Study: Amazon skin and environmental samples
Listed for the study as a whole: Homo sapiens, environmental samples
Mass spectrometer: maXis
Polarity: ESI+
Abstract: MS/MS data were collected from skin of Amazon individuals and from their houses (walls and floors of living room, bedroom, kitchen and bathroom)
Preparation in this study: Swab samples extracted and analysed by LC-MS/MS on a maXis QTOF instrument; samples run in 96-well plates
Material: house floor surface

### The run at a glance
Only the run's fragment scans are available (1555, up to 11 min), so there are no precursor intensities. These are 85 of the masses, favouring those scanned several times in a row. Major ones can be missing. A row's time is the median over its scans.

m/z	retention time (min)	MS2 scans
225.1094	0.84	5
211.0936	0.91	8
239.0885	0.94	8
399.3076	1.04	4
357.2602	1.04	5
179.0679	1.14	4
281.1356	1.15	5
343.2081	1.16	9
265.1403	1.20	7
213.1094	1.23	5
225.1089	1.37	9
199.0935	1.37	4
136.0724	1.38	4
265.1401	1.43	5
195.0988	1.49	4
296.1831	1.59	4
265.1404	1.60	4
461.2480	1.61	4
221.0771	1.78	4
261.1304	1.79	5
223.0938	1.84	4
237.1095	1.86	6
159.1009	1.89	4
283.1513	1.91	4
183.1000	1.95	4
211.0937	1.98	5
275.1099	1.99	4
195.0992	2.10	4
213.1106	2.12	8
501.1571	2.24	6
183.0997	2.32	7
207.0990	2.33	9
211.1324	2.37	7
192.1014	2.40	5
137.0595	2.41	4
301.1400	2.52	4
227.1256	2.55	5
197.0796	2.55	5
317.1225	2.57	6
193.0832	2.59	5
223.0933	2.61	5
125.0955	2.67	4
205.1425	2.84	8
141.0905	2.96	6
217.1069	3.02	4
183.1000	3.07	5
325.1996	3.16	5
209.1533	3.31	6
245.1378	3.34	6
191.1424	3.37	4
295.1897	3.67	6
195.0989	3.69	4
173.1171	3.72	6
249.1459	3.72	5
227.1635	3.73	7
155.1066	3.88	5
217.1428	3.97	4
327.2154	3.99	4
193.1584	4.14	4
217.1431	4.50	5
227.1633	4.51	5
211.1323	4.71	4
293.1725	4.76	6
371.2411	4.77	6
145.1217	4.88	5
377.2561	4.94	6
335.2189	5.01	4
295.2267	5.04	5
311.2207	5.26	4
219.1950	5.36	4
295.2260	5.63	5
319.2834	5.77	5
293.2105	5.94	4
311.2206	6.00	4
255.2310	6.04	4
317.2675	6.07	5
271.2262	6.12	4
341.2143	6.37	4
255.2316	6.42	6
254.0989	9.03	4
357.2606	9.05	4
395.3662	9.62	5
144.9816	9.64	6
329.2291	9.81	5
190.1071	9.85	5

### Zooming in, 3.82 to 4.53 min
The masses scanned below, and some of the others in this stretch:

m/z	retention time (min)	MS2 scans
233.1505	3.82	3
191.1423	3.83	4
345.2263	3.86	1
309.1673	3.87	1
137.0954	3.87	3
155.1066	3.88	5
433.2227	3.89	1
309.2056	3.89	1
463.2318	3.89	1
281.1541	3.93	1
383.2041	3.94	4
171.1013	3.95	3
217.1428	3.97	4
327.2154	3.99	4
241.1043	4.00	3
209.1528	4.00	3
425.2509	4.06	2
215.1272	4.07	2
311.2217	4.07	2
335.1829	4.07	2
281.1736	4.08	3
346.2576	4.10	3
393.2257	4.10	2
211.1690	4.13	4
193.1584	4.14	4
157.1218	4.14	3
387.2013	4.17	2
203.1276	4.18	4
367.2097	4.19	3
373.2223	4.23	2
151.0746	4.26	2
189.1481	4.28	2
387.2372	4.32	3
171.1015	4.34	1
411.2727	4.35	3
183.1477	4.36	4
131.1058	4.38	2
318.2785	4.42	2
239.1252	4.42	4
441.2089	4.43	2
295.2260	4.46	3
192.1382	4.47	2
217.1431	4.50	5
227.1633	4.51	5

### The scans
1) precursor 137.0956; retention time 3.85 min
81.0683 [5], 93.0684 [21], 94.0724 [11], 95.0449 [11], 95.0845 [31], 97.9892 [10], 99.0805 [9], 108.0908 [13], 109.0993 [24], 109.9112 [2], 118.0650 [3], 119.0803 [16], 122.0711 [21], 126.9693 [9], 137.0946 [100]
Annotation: Tentative composition C9H13O+.

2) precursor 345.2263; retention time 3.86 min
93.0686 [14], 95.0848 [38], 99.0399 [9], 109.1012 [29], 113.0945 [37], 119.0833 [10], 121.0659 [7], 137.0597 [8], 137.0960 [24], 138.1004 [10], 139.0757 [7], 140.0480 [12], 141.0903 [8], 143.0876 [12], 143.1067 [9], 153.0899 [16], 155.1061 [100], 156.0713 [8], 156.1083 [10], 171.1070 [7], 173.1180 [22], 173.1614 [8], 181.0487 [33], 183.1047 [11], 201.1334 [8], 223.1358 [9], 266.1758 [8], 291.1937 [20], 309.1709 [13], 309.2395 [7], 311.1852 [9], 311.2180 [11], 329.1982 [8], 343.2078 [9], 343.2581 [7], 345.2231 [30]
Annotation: Tentative composition C18H33O6+. (p = 0.80).
Fragment ions:
95.0848 C7H11+
109.1012 C8H13+
137.0597 C8H9O2+
137.0960 C9H13O+
139.0757 C8H11O2+
141.0903 C8H13O2+
143.1067 C8H15O2+
155.1061 C9H15O2+
173.1180 C9H17O3+
181.0487 C9H9O4+
291.1937 C18H27O3+ loss of 3 H2O
311.1852 C17H27O5+
345.2231 C18H33O6+ (precursor)

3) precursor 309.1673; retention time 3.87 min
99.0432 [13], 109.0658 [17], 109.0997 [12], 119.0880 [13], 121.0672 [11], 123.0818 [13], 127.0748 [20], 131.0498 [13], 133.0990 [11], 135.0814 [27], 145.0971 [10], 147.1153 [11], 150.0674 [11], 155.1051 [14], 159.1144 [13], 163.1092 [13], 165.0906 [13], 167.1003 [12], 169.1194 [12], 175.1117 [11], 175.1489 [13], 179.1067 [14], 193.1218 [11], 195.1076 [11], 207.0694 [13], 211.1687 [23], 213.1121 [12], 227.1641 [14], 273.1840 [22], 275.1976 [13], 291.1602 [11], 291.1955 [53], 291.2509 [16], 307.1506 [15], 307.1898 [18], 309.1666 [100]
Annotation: Tentative composition C15H26NaO5+. This spectrum alone may not be enough to confirm it. (p = 0.59).
Fragment ions:
99.0432 C5H7O2+
109.0658 C7H9O+
127.0748 C7H11O2+
131.0498 C9H7O+
135.0814 C9H11O+
150.0674 C9H10O2+•
155.1051 C7H16NaO2+
163.1092 C9H16NaO+
165.0906 C10H13O2+
169.1194 C8H18NaO2+
175.1117 C12H15O+
175.1489 C13H19+
179.1067 C11H15O2+
193.1218 C12H17O2+
211.1687 C13H23O2+ loss of C2H3NaO3
213.1121 C11H17O4+ loss of C4H9NaO
227.1641 C13H23O3+ loss of C2H3NaO2
309.1666 C15H26NaO5+ (precursor)

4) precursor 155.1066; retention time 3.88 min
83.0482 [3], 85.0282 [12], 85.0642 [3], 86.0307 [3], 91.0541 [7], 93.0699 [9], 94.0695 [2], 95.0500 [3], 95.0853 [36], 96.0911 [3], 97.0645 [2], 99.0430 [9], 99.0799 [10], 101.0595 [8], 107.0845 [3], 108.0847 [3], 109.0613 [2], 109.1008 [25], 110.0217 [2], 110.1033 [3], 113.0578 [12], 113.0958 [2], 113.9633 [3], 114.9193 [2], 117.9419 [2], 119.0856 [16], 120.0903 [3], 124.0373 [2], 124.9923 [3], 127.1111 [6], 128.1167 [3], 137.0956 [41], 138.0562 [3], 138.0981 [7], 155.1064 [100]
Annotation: Ion formula C9H15O2+; adduct and structure open. (p = 1.00).
Fragment ions:
83.0482 C5H7O+ loss of C4H8O
85.0282 C4H5O2+ loss of C5H10
85.0642 C5H9O+ loss of C4H6O
91.0541 C7H7+
93.0699 C7H9+ loss of C2H6O2
95.0500 C6H7O+ loss of C3H8O
95.0853 C7H11+ loss of C2H4O2
97.0645 C6H9O+ loss of C3H6O
99.0430 C5H7O2+ loss of C4H8
99.0799 C6H11O+ loss of C3H4O
101.0595 C5H9O2+ loss of C4H6
107.0845 C8H11+ loss of CH4O2
109.1008 C8H13+ loss of CH2O2
113.0958 C7H13O+ loss of C2H2O
119.0856 C9H11+ loss of 2 H2O
127.1111 C8H15O+ loss of CO
137.0956 C9H13O+ loss of H2O
155.1064 C9H15O2+ (precursor)

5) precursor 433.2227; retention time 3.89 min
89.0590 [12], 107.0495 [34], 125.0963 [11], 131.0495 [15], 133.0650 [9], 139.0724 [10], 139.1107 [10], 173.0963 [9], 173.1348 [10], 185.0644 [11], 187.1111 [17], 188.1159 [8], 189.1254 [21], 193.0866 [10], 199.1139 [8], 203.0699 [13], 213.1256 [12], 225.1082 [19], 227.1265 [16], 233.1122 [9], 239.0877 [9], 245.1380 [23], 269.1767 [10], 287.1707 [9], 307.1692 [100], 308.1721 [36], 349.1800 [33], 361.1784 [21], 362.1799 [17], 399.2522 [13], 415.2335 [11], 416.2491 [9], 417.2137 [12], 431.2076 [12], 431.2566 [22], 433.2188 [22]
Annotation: C24H33O7+; most likely C24H32O7 as [M+H]+. No structure assigned. This scan alone may not settle the call. (p = 0.93).
Fragment ions:
107.0495 C7H7O+
125.0963 C8H13O+
131.0495 C9H7O+
133.0650 C9H9O+
139.1107 C9H15O+
173.0963 C12H13O+
185.0644 C5H13O7+
187.1111 C13H15O+
193.0866 C11H13O3+
203.0699 C12H11O3+
227.1265 C12H19O4+
245.1380 C12H21O5+
307.1692 C21H23O2+
349.1800 C23H25O3+
361.1784 C24H25O3+
433.2188 C24H33O7+ (precursor)

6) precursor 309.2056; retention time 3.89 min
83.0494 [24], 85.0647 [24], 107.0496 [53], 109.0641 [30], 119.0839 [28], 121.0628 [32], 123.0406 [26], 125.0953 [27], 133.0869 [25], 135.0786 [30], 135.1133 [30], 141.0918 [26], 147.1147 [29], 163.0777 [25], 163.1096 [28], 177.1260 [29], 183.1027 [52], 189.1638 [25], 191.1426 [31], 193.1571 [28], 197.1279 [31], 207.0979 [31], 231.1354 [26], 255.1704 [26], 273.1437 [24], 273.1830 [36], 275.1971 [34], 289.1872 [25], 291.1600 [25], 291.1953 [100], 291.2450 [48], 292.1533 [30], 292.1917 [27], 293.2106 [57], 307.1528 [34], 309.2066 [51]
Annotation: Tentative composition C18H29O4+.

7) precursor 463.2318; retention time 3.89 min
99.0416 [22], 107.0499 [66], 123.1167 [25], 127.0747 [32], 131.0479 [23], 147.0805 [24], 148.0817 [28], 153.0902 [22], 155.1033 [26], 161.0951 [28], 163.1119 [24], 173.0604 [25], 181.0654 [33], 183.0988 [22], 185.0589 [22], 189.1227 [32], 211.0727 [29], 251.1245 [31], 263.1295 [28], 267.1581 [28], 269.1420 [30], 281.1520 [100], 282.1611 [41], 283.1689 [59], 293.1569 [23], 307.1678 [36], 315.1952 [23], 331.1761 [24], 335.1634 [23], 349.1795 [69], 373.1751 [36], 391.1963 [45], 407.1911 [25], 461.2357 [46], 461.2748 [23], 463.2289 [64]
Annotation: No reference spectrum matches. No formula scored well. Precursor loses C6H12O6 to 283.1689. By mass alone: 123.1167 C9H15+, 107.0499 C7H7O+.

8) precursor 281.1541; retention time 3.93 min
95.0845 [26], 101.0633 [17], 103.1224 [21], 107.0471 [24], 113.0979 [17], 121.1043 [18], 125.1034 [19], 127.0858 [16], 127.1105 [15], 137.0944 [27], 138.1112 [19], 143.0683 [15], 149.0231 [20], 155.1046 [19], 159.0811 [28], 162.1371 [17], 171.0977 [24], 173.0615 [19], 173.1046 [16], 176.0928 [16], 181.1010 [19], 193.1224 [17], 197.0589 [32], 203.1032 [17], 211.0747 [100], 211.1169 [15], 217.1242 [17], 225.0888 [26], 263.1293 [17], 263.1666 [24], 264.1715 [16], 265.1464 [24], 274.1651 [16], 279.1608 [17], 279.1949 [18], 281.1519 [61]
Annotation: Ion formula C19H21O2+; adduct and structure open. Much of the strong signal is not assigned to this ion.

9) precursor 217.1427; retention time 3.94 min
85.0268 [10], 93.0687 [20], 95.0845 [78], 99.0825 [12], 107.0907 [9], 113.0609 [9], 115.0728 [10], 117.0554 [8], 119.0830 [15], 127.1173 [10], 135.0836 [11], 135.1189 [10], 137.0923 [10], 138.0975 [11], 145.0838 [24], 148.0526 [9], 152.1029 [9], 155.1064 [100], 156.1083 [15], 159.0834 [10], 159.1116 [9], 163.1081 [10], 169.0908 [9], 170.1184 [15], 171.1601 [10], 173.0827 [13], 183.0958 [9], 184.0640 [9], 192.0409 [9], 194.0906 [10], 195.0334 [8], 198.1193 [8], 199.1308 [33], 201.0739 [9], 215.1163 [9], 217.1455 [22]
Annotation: Tentative composition C11H21O4+.

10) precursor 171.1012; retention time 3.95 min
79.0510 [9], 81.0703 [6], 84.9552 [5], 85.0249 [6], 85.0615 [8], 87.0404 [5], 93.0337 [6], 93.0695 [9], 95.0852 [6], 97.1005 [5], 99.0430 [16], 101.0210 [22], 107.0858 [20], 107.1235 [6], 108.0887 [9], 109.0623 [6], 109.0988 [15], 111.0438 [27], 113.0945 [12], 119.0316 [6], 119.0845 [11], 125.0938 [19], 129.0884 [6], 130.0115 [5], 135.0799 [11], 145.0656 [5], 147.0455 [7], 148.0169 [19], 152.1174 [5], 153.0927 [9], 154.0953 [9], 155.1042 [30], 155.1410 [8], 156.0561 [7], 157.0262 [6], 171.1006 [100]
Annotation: Tentative composition C9H15O3+.

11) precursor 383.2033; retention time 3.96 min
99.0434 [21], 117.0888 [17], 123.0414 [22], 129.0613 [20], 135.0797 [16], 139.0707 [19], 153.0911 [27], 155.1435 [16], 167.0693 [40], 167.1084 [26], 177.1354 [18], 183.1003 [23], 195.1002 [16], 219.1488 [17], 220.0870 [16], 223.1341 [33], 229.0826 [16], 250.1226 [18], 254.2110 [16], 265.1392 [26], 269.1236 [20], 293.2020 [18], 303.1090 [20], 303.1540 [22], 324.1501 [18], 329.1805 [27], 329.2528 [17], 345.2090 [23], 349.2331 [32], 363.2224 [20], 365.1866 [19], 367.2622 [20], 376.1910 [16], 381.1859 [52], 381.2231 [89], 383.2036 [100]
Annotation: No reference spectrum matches. No formula scored well. By mass alone: 155.1435 C10H19O+.

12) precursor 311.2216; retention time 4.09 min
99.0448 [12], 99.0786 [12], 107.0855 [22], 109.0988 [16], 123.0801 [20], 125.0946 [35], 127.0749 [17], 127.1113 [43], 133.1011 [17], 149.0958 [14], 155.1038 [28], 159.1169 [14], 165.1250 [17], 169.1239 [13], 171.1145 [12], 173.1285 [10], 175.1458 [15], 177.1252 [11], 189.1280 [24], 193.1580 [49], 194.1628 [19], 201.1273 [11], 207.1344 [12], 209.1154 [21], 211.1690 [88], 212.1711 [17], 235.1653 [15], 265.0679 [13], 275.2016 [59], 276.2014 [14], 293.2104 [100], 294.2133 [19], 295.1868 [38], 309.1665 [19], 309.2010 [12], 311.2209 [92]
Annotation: Ion formula C18H31O4+; adduct and structure open. (p = 0.99).
Fragment ions:
99.0448 C5H7O2+
107.0855 C8H11+
123.0801 C8H11O+
127.0749 C7H11O2+
127.1113 C8H15O+
133.1011 C10H13+
149.0958 C10H13O+
159.1169 C12H15+
193.1580 C13H21O+
211.1690 C13H23O2+
275.2016 C18H27O2+ loss of 2 H2O
293.2104 C18H29O3+ loss of H2O
311.2209 C18H31O4+ (precursor)

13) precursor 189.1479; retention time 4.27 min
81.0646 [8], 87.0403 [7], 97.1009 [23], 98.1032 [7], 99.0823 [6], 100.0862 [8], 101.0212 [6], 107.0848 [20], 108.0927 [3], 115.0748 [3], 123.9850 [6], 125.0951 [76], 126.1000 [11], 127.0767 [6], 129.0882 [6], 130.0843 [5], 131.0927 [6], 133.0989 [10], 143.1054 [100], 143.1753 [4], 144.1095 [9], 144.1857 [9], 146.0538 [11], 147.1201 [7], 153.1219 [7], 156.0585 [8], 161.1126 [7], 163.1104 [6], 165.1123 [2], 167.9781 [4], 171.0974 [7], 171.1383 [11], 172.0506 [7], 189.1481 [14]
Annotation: C10H21O3+; most likely C10H20O3 as [M+H]+. No structure assigned. This scan alone may not settle the call. (p = 0.79).
Fragment ions:
97.1009 C7H13+ loss of C3H8O3
107.0848 C8H11+
125.0951 C8H13O+
171.1383 C10H19O2+ loss of H2O
189.1481 C10H21O3+ (precursor)
Chance of each structure for C10H20O3 [M+H]+:
r-ethyl-3-hydroxyoctanoate, CCCCCC(O)CC(=O)OCC, p=0.10
ethyl 8-hydroxyoctanoate, CCOC(=O)CCCCCCCO, p=0.08
other, p=0.82

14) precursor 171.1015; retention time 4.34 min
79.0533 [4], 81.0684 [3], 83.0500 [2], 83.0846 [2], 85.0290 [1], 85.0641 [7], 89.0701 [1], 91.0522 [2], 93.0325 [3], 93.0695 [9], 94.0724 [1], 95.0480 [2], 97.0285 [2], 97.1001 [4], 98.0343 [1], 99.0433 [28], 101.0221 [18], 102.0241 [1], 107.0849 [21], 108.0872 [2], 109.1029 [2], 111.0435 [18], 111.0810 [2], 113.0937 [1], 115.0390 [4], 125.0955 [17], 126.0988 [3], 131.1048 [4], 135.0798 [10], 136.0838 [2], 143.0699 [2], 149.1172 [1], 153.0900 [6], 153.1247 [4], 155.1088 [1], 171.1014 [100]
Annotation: Ion formula C9H15O3+; adduct and structure open. May be an in-source fragment. (p = 1.00).
Fragment ions:
79.0533 C6H7+ loss of C3H8O3
83.0500 C5H7O+ loss of C4H8O2
83.0846 C6H11+ loss of C3H4O3
85.0290 C4H5O2+ loss of C5H10O
85.0641 C5H9O+ loss of C4H6O2
93.0325 C6H5O+
93.0695 C7H9+ loss of C2H6O3
97.0285 C5H5O2+ loss of C4H10O
97.1001 C7H13+ loss of C2H2O3
99.0433 C5H7O2+ loss of C4H8O
107.0849 C8H11+ loss of CH2O2 + H2O
111.0435 C6H7O2+ loss of C3H8O
111.0810 C7H11O+ loss of C2H4O2
115.0390 C5H7O3+ loss of C4H8
125.0955 C8H13O+ loss of CH2O2
135.0798 C9H11O+ loss of 2 H2O
143.0699 C7H11O3+ loss of C2H4
153.0900 C9H13O2+ loss of H2O
171.1014 C9H15O3+ (precursor)

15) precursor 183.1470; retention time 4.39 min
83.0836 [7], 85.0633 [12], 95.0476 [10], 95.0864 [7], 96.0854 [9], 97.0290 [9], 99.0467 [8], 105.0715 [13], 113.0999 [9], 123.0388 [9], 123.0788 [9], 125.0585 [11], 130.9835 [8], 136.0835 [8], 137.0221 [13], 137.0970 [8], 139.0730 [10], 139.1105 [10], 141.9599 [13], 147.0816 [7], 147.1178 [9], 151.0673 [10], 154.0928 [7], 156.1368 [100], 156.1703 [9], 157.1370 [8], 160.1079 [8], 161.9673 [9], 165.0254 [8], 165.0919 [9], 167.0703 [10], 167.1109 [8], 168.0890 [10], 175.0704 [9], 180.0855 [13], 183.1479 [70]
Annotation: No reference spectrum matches. No formula scored well. Precursor loses HCN to 156.1368.

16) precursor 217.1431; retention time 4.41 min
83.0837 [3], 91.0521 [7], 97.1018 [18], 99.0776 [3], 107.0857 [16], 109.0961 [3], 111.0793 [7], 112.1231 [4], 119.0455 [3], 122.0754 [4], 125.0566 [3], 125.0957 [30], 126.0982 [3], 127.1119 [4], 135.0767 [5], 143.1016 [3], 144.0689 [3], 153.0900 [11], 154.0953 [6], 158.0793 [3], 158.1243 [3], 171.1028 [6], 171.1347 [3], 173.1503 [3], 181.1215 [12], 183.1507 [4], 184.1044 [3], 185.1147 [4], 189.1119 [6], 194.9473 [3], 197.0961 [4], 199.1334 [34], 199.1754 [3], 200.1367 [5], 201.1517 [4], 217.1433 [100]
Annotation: Ion formula C11H21O4+; adduct and structure open. (p = 0.99).
Fragment ions:
97.1018 C7H13+
107.0857 C8H11+
125.0957 C8H13O+ loss of C3H8O3
127.1119 C8H15O+ loss of C3H6O3
153.0900 C9H13O2+
181.1215 C11H17O2+ loss of 2 H2O
189.1119 C9H17O4+ loss of C2H4
199.1334 C11H19O3+ loss of H2O
217.1433 C11H21O4+ (precursor)
Chance of each structure for C11H20O4 [M+H]+:
azelaic acid monoethyl ester, CCOC(=O)CCCCCCCC(=O)O, p=0.18
other, p=0.82

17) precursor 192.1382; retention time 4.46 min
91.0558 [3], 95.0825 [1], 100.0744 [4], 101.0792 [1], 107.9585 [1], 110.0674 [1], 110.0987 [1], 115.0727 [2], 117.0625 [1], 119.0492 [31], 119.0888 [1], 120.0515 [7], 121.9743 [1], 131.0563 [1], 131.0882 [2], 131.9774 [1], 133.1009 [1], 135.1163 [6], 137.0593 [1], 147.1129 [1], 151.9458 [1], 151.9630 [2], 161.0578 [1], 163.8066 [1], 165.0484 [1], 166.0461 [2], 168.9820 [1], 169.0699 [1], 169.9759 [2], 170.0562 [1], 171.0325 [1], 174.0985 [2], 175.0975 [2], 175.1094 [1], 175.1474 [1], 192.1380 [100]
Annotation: Ion formula C12H18NO+; adduct and structure open. (p = 1.00). Class: Benzene and substituted derivatives.
Fragment ions:
119.0492 C8H7O+ loss of C4H11N
133.1009 C10H13+ loss of C2H5NO
135.1163 C10H15+ loss of C2H3NO
192.1380 C12H18NO+ (precursor)

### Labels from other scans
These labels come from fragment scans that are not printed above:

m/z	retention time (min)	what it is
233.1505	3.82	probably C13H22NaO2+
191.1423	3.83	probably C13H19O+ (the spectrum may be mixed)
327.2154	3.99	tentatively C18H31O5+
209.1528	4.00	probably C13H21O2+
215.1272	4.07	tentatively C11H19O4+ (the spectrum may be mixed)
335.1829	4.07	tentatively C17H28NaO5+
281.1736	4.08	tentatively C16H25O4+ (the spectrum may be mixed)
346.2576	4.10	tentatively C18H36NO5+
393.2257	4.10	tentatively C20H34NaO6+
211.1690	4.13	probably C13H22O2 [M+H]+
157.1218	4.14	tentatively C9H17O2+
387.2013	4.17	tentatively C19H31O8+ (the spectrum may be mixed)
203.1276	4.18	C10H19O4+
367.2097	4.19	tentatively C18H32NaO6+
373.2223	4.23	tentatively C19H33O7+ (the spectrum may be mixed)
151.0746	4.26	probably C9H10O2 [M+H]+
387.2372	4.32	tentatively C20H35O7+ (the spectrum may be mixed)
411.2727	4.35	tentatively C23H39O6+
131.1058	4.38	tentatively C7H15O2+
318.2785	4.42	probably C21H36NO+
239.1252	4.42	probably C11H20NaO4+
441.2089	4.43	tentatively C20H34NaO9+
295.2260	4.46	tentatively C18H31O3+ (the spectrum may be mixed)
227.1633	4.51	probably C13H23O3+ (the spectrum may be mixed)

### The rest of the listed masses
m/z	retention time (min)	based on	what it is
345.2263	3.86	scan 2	tentatively C18H33O6+
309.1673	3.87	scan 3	tentatively C15H26NaO5+
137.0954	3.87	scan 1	tentatively C9H13O+
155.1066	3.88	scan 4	C9H15O2+
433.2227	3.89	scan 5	probably C24H32O7 [M+H]+
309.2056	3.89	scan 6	tentatively C18H29O4+
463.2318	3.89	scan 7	unknown
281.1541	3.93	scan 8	probably C19H21O2+ (the spectrum may be mixed)
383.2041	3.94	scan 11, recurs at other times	unknown (perhaps background, or a peak's tail)
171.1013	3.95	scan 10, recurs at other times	tentatively C9H15O3+ (perhaps background, or a peak's tail)
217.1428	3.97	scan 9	tentatively C11H21O4+
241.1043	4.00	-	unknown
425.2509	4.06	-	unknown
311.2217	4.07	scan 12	C18H31O4+
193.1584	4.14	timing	probably [M+H-H2O]+ of the molecule that gives 211.1690 (C13H22O2)
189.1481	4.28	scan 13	probably C10H20O3 [M+H]+
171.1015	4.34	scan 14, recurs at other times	C9H15O3+ (perhaps background, or a peak's tail)
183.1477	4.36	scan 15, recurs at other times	unknown (perhaps background, or a peak's tail)
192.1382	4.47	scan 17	C12H18NO+
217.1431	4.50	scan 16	C11H21O4+

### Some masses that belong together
- At 4.13 min, 2 masses probably come from one molecule, C13H22O2: 211.1690 [M+H]+ and 193.1584 [M+H-H2O]+.